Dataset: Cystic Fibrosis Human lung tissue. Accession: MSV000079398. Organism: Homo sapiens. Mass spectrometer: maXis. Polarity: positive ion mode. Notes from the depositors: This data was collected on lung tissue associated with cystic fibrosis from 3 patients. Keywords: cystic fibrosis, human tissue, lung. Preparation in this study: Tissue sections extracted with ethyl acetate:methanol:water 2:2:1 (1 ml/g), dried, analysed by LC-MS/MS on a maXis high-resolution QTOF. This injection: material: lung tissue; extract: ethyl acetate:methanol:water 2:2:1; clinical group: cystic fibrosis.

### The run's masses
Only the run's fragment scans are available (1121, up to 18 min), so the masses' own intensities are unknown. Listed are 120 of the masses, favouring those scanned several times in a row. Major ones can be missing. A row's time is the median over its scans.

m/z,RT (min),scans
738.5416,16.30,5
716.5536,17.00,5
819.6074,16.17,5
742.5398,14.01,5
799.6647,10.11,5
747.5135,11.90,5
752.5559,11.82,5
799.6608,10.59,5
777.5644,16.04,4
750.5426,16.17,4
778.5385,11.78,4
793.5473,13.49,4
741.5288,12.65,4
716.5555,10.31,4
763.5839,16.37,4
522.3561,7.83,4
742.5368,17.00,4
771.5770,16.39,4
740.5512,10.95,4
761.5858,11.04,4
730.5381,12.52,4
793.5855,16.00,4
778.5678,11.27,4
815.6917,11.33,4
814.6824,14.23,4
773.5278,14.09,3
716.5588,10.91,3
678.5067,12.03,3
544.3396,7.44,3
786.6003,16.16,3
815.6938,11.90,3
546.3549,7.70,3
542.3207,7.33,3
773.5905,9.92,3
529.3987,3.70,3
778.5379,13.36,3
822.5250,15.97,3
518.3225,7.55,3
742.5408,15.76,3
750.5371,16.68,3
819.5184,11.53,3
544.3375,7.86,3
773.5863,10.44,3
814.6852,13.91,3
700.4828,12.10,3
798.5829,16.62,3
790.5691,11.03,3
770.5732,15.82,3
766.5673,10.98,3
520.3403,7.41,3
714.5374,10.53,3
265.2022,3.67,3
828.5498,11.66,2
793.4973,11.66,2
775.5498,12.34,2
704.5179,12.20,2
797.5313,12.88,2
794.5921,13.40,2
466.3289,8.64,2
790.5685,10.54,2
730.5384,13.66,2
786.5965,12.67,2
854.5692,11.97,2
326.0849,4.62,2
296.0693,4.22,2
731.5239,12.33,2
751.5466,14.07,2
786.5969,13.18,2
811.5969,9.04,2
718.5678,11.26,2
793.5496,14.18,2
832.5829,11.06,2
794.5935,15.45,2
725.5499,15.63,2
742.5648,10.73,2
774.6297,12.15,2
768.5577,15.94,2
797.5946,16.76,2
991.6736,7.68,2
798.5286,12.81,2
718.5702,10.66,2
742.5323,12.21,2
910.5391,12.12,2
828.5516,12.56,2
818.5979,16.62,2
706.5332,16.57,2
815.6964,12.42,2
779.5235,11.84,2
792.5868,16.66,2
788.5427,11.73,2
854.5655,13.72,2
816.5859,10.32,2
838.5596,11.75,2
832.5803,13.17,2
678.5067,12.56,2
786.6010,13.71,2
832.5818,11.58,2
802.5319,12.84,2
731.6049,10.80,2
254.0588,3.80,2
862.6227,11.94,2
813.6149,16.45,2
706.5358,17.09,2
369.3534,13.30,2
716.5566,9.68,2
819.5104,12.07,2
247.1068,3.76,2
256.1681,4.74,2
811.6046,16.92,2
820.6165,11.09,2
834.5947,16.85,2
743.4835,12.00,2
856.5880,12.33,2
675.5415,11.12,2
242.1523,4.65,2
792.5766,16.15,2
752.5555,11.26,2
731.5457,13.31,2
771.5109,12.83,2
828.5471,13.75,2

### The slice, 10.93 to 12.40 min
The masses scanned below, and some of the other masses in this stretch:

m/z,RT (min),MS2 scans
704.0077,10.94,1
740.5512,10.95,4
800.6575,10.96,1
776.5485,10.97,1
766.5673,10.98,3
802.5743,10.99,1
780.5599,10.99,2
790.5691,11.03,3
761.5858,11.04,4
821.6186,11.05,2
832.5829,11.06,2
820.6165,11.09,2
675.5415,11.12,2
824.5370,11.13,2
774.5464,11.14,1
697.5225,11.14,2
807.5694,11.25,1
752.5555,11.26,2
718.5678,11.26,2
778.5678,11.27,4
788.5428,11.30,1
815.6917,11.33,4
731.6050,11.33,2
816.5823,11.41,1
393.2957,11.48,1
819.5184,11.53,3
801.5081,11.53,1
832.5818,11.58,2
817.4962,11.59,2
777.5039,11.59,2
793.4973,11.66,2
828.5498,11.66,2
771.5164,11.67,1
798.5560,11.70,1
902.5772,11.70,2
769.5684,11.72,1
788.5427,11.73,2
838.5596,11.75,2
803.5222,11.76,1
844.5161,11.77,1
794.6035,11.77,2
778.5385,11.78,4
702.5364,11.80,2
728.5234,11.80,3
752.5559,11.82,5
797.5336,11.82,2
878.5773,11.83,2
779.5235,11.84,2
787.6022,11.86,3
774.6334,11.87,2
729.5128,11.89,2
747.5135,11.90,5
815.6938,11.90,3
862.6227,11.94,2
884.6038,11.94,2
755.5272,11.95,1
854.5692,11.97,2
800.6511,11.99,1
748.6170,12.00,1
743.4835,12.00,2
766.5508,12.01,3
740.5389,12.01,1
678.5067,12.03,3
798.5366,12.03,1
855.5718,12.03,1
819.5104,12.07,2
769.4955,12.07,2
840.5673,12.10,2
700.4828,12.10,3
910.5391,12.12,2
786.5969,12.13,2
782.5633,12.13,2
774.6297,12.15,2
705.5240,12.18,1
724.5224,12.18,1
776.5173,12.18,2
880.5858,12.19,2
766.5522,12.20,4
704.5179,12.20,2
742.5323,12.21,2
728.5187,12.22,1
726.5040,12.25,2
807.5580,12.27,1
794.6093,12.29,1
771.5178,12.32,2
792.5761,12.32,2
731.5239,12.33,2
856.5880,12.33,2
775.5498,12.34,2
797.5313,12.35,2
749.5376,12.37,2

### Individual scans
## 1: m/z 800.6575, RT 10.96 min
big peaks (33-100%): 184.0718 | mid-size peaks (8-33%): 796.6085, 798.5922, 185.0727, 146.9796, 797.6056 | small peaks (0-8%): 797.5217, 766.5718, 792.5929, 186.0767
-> Ion formula probably C46H91NO7P+. A better scan would help confirm this. (p = 0.60)

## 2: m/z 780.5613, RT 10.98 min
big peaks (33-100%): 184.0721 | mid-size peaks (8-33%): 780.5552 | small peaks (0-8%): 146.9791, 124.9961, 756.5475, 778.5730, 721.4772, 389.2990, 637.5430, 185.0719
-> C44H79NO8P+; most likely C44H78NO8P as [M+H]+. No structure assigned. (p = 0.94) Likely class: Glycerophospholipids.

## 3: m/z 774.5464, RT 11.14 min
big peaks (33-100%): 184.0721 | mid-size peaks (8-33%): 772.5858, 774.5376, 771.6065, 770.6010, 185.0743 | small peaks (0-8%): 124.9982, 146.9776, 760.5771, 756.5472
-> Ion formula probably C45H77NO7P+.

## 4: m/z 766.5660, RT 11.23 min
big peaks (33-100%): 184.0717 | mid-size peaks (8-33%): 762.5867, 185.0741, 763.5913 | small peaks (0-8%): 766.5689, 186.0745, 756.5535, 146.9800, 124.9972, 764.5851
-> Ion formula probably C44H81NO7P+. A better scan would help confirm this. (p = 0.78)

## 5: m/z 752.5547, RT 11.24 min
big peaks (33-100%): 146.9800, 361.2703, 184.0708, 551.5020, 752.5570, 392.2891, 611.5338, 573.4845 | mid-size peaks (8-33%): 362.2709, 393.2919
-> Ion formula probably C43H79NO7P+. (p = 0.52).
Assigned peaks: 361.2703 = C23H37O3+; 392.2891 = C20H43NO4P+; 551.5020 = C35H67O4+; 573.4845 = C37H65O4+; 611.5338 = C41H71O3+; 752.5570 = precursor

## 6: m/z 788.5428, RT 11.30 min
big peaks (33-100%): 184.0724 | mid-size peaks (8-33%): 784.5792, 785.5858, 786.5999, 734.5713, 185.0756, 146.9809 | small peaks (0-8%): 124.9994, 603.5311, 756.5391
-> A weak lead: PC 34:3;O2, C42H78NO10P, [M+H]+. (p = 0.64).
Assigned peaks: 603.5311 = C39H71O4+

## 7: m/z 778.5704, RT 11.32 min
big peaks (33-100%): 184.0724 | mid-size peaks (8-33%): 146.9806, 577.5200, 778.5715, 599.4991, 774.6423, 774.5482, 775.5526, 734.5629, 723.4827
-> Ion formula probably C43H82NNaO7P+. (p = 0.72). Likely class: Glycerophospholipids. A better scan would help confirm this.
Assigned peaks: 577.5200 = C37H69O4+

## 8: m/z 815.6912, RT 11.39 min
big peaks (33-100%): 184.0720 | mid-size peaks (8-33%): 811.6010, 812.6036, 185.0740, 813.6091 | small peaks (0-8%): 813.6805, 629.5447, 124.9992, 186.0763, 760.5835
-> C47H96N2O6P+; most likely C47H95N2O6P as [M+H]+. No structure assigned. A better scan would help confirm this. (p = 0.78)

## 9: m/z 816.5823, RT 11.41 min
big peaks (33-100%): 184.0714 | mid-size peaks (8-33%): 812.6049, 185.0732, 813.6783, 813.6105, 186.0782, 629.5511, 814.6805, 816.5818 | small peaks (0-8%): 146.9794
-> Ion formula probably C46H84NNaO7P+. A better scan would help confirm this. (p = 0.62)

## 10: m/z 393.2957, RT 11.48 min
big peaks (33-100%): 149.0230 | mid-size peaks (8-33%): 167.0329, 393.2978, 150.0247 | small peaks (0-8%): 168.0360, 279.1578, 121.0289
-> C22H42NaO4+; most likely C22H42O4 as [M+Na]+. No structure assigned.

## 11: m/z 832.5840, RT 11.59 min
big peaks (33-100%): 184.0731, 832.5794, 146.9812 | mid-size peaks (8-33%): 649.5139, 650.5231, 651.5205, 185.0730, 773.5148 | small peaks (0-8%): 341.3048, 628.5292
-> Ion formula probably C46H84NNaO8P+. (p = 0.61). Likely class: Glycerophospholipids.
Assigned peaks: 341.3048 = C21H41O3+; 832.5794 = precursor

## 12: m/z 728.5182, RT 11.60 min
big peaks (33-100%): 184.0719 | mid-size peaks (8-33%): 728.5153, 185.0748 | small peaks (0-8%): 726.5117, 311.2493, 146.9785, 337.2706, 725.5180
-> C40H75NO8P+; most likely C40H74NO8P as [M+H]+. No structure assigned. (p = 0.90) Likely class: Glycerophospholipids.

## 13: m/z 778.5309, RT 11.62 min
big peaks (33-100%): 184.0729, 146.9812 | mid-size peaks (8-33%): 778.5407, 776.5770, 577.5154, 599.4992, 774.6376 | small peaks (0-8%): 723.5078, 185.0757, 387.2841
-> Probably PC 36:6, C44H76NO8P, as [M+H]+. A better scan would help confirm this. (p = 0.76).
Assigned peaks: 387.2841 = C25H39O3+; 577.5154 = C37H69O4+; 599.4992 = C39H67O4+; 778.5407 = precursor

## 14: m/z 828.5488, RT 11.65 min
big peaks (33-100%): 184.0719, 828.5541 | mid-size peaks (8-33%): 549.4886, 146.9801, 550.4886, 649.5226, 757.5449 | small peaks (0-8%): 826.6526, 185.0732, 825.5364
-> C48H79NO8P+; most likely C48H78NO8P as [M+H]+. No structure assigned. (p = 0.87). Likely class: Glycerophospholipids.
Assigned peaks: 550.4886 = C31H69NO4P+; 828.5541 = precursor

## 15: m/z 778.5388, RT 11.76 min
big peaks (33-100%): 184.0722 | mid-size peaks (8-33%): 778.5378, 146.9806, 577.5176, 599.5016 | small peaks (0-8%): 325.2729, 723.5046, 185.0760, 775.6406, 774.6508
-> A weak lead: PC 36:6, C44H76NO8P, [M+H]+. A better scan would help confirm this. (p = 0.67).
Assigned peaks: 325.2729 = C20H37O3+; 577.5176 = C37H69O4+; 599.5016 = C39H67O4+; 778.5378 = precursor

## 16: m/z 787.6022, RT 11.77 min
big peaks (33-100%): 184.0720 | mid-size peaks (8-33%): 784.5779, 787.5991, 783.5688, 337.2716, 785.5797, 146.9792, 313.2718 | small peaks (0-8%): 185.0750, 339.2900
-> Ion formula probably C43H84N2O8P+.
Assigned peaks: 313.2718 = C19H37O3+; 337.2716 = C21H37O3+; 787.5991 = precursor

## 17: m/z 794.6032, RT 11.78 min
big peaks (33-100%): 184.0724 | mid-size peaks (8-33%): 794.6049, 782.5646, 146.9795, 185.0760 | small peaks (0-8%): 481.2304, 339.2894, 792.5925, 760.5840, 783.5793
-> Probably PC O-38:5, C46H84NO7P, as [M+H]+. A better scan would help confirm this. (p = 0.73).
Assigned peaks: 339.2894 = C21H39O3+; 794.6049 = precursor

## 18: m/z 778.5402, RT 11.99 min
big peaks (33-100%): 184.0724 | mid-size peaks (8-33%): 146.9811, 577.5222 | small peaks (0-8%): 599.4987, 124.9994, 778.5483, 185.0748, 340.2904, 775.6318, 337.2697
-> A weak lead: PC 36:6, C44H76NO8P, [M+H]+. A better scan would help confirm this. (p = 0.66).
Assigned peaks: 599.4987 = C39H67O4+

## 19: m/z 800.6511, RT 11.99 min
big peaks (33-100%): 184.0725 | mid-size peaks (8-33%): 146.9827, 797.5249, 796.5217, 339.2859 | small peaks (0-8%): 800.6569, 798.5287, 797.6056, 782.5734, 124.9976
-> Probably PC O-38:2, C46H90NO7P, as [M+H]+. (p = 0.73).
Assigned peaks: 339.2859 = C21H39O3+; 800.6569 = precursor

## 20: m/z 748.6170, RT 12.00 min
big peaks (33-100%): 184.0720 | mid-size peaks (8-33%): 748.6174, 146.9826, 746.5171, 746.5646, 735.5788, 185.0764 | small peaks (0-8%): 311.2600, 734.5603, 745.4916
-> A weak lead: PC O-34:0, C42H86NO7P, [M+H]+. (p = 0.70)

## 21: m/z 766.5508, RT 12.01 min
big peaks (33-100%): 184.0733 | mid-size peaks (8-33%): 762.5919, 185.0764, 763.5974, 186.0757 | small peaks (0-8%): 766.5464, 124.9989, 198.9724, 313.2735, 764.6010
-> Ion formula probably C40H81NO10P+. A better scan would help confirm this. (p = 0.62).
Assigned peaks: 313.2735 = C19H37O3+

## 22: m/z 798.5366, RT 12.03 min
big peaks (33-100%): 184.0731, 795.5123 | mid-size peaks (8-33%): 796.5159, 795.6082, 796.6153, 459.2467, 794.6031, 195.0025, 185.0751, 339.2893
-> Ion formula probably C42H82KNO8P+. This ion alone may not settle the call.

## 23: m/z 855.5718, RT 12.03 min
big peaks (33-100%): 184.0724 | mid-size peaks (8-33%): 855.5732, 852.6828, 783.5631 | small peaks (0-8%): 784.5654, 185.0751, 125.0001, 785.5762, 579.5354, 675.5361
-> Probably PC 42:10, C50H80NO8P, as [M+H]+. The selected precursor is its M+1 isotope peak. (p = 0.74)

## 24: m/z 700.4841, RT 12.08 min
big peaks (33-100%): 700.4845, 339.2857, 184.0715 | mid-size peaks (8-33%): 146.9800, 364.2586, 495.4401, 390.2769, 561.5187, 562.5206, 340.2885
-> C38H71NO8P+; most likely C38H70NO8P as [M+H]+. No structure assigned. A better scan would help confirm this. (p = 0.81).
Assigned peaks: 339.2857 = C21H39O3+; 390.2769 = C20H41NO4P+; 495.4401 = C31H59O4+; 700.4845 = precursor

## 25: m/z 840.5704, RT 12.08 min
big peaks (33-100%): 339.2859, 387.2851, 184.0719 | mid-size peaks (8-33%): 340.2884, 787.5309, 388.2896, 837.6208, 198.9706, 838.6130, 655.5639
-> The ion is C46H83NO10P+. (p = 0.90). Likely class: Glycerophospholipids.
Assigned peaks: 339.2859 = C21H39O3+; 387.2851 = C25H39O3+; 655.5639 = C43H75O4+

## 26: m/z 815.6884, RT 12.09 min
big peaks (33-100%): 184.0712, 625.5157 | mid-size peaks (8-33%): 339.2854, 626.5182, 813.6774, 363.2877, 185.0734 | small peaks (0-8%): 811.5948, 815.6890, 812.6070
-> Ion formula probably C47H96N2O6P+. (p = 0.58).
Assigned peaks: 339.2854 = C21H39O3+; 815.6890 = precursor

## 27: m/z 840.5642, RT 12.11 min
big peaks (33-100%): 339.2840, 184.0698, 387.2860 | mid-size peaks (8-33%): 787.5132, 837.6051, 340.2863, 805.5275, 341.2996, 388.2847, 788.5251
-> Ion formula probably C46H83NO10P+. A better scan would help confirm this.

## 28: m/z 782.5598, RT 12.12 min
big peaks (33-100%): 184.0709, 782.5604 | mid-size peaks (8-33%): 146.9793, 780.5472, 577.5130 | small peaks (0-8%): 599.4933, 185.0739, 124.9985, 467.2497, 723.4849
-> Ion formula probably C44H81NO8P+. (p = 0.70) Likely class: Glycerophospholipids.

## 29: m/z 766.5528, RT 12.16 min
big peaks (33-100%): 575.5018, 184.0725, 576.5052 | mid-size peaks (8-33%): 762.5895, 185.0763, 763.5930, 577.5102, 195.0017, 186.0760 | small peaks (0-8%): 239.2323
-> Ion formula probably C40H81NO10P+. (p = 0.73). Likely class: Glycerophospholipids. A better scan would help confirm this.
Assigned peaks: 575.5018 = C37H67O4+

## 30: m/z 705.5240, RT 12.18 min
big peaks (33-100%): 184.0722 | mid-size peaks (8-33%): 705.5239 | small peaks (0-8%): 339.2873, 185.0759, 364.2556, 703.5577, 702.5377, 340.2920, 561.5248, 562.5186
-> Probably PC 30:1, C38H74NO8P, as [M+H]+. The selected precursor is its M+1 isotope peak. (p = 0.86)

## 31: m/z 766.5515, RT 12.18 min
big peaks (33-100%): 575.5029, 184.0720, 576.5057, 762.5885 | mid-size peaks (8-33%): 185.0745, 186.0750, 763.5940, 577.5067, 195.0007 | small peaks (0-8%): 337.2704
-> Ion formula probably C40H79NO10P+. The selected precursor is its M+2 isotope peak. (p = 0.58)

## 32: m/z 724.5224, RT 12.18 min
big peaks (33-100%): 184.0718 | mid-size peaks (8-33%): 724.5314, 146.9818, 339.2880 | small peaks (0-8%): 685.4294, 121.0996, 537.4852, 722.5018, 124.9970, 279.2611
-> Ion formula probably C39H76NNaO7P+. This ion alone may not settle the call. (p = 0.71)

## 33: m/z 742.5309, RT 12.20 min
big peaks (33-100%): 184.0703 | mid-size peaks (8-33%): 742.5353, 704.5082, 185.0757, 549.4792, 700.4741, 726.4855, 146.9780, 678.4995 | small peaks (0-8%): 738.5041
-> Ion formula probably C41H77NO8P+. A better scan would help confirm this.

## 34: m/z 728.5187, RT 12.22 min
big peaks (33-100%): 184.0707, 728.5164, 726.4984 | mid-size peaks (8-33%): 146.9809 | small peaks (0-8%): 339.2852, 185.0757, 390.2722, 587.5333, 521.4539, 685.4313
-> Ion formula probably C40H75NO8P+. (p = 0.90). Likely class: Glycerophospholipids. A better scan would help confirm this.
Assigned peaks: 339.2852 = C21H39O3+; 390.2722 = C20H41NO4P+; 521.4539 = C33H61O4+; 728.5164 = precursor

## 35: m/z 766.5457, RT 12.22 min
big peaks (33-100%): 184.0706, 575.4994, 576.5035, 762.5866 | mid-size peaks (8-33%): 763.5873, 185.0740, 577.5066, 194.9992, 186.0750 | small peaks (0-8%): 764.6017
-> Ion formula probably C40H79NO10P+. The selected precursor is its M+2 isotope peak. (p = 0.75)

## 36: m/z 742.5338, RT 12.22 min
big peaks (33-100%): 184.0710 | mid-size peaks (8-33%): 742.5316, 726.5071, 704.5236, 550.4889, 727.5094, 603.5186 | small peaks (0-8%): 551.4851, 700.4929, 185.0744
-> Ion formula probably C41H77NO8P+.
Assigned peaks: 550.4889 = C31H69NO4P+; 551.4851 = C38H63O2+; 700.4929 = C38H71NO8P+ (loss of C3H6); 704.5236 = C38H75NO8P+ (loss of C3H2); 726.5071 = C40H73NO8P+ (loss of CH4); 742.5316 = precursor

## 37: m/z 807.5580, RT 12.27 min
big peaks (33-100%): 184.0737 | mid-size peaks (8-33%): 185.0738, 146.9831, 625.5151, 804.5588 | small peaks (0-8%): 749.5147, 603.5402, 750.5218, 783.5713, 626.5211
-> Ion formula probably C45H80N2O8P+. (p = 0.61)

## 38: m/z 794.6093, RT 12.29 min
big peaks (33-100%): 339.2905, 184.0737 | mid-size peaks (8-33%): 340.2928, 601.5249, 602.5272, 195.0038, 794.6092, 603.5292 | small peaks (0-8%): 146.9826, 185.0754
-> C46H85NO7P+; most likely C46H84NO7P as [M+H]+. No structure assigned. (p = 0.81). Likely class: Glycerophospholipids. A better scan would help confirm this.
Assigned peaks: 195.0038 = C5H8O6P+; 602.5272 = C35H73NO4P+; 794.6092 = precursor

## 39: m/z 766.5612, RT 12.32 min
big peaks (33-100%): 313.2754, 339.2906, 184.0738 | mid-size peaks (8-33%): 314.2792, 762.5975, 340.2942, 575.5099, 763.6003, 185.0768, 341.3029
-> Ion formula probably C40H81NO10P+. (p = 0.77). Likely class: Glycerophospholipids.
Assigned peaks: 341.3029 = C21H41O3+

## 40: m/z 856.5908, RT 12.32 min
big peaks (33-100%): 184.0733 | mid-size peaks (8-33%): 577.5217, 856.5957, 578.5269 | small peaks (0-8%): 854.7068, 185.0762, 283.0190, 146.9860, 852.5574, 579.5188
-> Ion formula probably C50H83NO8P+. (p = 0.68).
Assigned peaks: 577.5217 = C37H69O4+

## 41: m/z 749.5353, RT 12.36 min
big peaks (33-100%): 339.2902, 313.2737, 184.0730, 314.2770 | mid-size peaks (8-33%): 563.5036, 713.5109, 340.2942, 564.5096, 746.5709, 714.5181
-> Mass differences fit 2 H2O to 713.5109.

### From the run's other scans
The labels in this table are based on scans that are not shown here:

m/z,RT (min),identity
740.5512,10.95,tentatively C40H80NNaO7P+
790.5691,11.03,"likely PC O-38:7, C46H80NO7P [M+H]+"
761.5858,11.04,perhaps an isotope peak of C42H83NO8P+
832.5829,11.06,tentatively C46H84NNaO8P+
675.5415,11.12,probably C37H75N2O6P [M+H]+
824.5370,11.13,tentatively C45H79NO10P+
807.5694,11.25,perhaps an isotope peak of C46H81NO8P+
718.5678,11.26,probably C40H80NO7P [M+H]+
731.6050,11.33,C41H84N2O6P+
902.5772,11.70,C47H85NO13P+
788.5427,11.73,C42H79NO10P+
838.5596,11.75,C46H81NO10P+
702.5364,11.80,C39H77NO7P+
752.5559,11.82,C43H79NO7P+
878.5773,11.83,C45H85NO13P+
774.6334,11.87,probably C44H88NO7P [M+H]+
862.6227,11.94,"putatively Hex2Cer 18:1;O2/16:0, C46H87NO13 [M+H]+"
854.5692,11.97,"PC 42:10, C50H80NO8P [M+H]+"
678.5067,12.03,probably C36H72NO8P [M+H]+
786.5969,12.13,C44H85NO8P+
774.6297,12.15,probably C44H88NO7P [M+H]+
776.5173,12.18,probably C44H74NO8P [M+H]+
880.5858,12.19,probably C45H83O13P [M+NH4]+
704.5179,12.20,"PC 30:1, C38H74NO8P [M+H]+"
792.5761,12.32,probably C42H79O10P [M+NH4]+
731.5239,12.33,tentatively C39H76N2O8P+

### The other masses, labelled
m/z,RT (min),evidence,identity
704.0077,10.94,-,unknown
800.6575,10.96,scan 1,tentatively C46H91NO7P+
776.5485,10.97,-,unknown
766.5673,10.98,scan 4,tentatively C44H81NO7P+
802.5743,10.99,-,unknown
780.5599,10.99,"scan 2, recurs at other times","probably C44H78NO8P [M+H]+ (perhaps background, or a peak's tail)"
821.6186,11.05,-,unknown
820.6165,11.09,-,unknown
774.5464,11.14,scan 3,tentatively C45H77NO7P+
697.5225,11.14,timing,probably [M+Na]+ of the molecule that gives 675.5415 (C37H75N2O6P)
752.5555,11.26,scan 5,tentatively C43H79NO7P+
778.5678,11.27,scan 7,tentatively C43H82NNaO7P+
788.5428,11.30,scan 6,"tentatively PC 34:3;O2, C42H78NO10P [M+H]+"
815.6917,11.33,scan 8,probably C47H95N2O6P [M+H]+
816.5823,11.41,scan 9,tentatively C46H84NNaO7P+
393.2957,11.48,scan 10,probably C22H42O4 [M+Na]+
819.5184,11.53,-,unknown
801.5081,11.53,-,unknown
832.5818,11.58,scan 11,tentatively C46H84NNaO8P+
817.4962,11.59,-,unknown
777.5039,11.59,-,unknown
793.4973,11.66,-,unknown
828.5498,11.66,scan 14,probably C48H78NO8P [M+H]+
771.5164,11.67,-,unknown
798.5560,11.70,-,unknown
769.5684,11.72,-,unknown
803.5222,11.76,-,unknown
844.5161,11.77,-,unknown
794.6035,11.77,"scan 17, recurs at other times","likely PC O-38:5, C46H84NO7P [M+H]+ (perhaps background, or a peak's tail)"
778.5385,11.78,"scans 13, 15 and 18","likely PC 36:6, C44H76NO8P [M+H]+"
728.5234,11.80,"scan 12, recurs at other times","probably C40H74NO8P [M+H]+ (perhaps background, or a peak's tail)"
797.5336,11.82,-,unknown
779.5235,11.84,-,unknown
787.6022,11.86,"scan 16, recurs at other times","tentatively C43H84N2O8P+ (perhaps background, or a peak's tail)"
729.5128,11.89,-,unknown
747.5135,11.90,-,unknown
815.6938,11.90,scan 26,tentatively C47H96N2O6P+
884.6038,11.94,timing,probably [M+Na]+ of the molecule that gives 862.6227 (putatively Hex2Cer 18:1;O2/16:0)
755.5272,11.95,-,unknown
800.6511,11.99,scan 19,"likely PC O-38:2, C46H90NO7P [M+H]+"
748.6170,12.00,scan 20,"tentatively PC O-34:0, C42H86NO7P [M+H]+"
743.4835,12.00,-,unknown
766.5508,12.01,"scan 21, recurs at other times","tentatively C40H81NO10P+ (perhaps background, or a peak's tail)"
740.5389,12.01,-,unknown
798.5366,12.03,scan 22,tentatively C42H82KNO8P+
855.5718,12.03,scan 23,perhaps an isotope peak of C50H81NO8P+
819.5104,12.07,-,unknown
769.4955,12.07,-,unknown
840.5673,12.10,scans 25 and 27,C46H83NO10P+
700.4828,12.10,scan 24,probably C38H70NO8P [M+H]+
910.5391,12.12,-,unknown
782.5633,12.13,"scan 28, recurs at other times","tentatively C44H81NO8P+ (perhaps background, or a peak's tail)"
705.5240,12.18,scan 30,perhaps an isotope peak of C38H75NO8P+
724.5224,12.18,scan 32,tentatively C39H76NNaO7P+
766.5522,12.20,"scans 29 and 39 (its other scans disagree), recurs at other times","tentatively C40H81NO10P+ (perhaps background, or a peak's tail)"
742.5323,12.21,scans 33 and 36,tentatively C41H77NO8P+
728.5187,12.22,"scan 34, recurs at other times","tentatively C40H75NO8P+ (perhaps background, or a peak's tail)"
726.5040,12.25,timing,probably [M+Na]+ of the molecule that gives 704.5179 (PC 30:1)
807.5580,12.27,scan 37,tentatively C45H80N2O8P+
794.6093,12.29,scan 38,probably C46H84NO7P [M+H]+
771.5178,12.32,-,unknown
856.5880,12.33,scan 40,tentatively C50H83NO8P+
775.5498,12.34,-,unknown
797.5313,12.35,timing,probably [M+Na]+ of the molecule that gives 792.5761 (C42H79O10P)
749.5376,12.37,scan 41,unknown

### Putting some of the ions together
- At 11.12 min, 2 masses probably come from one molecule, C37H75N2O6P: 675.5415 [M+H]+ and 697.5225 [M+Na]+.
- At 11.94 min, 2 masses probably come from one molecule, putatively Hex2Cer 18:1;O2/16:0 (C46H87NO13): 862.6227 [M+H]+ and 884.6038 [M+Na]+.
- At 12.20 min, 2 masses probably come from one molecule, PC 30:1 (C38H74NO8P): 704.5179 [M+H]+ and 726.5040 [M+Na]+.
- At 12.32 min, 2 masses probably come from one molecule, C42H79O10P: 792.5761 [M+NH4]+ and 797.5313 [M+Na]+.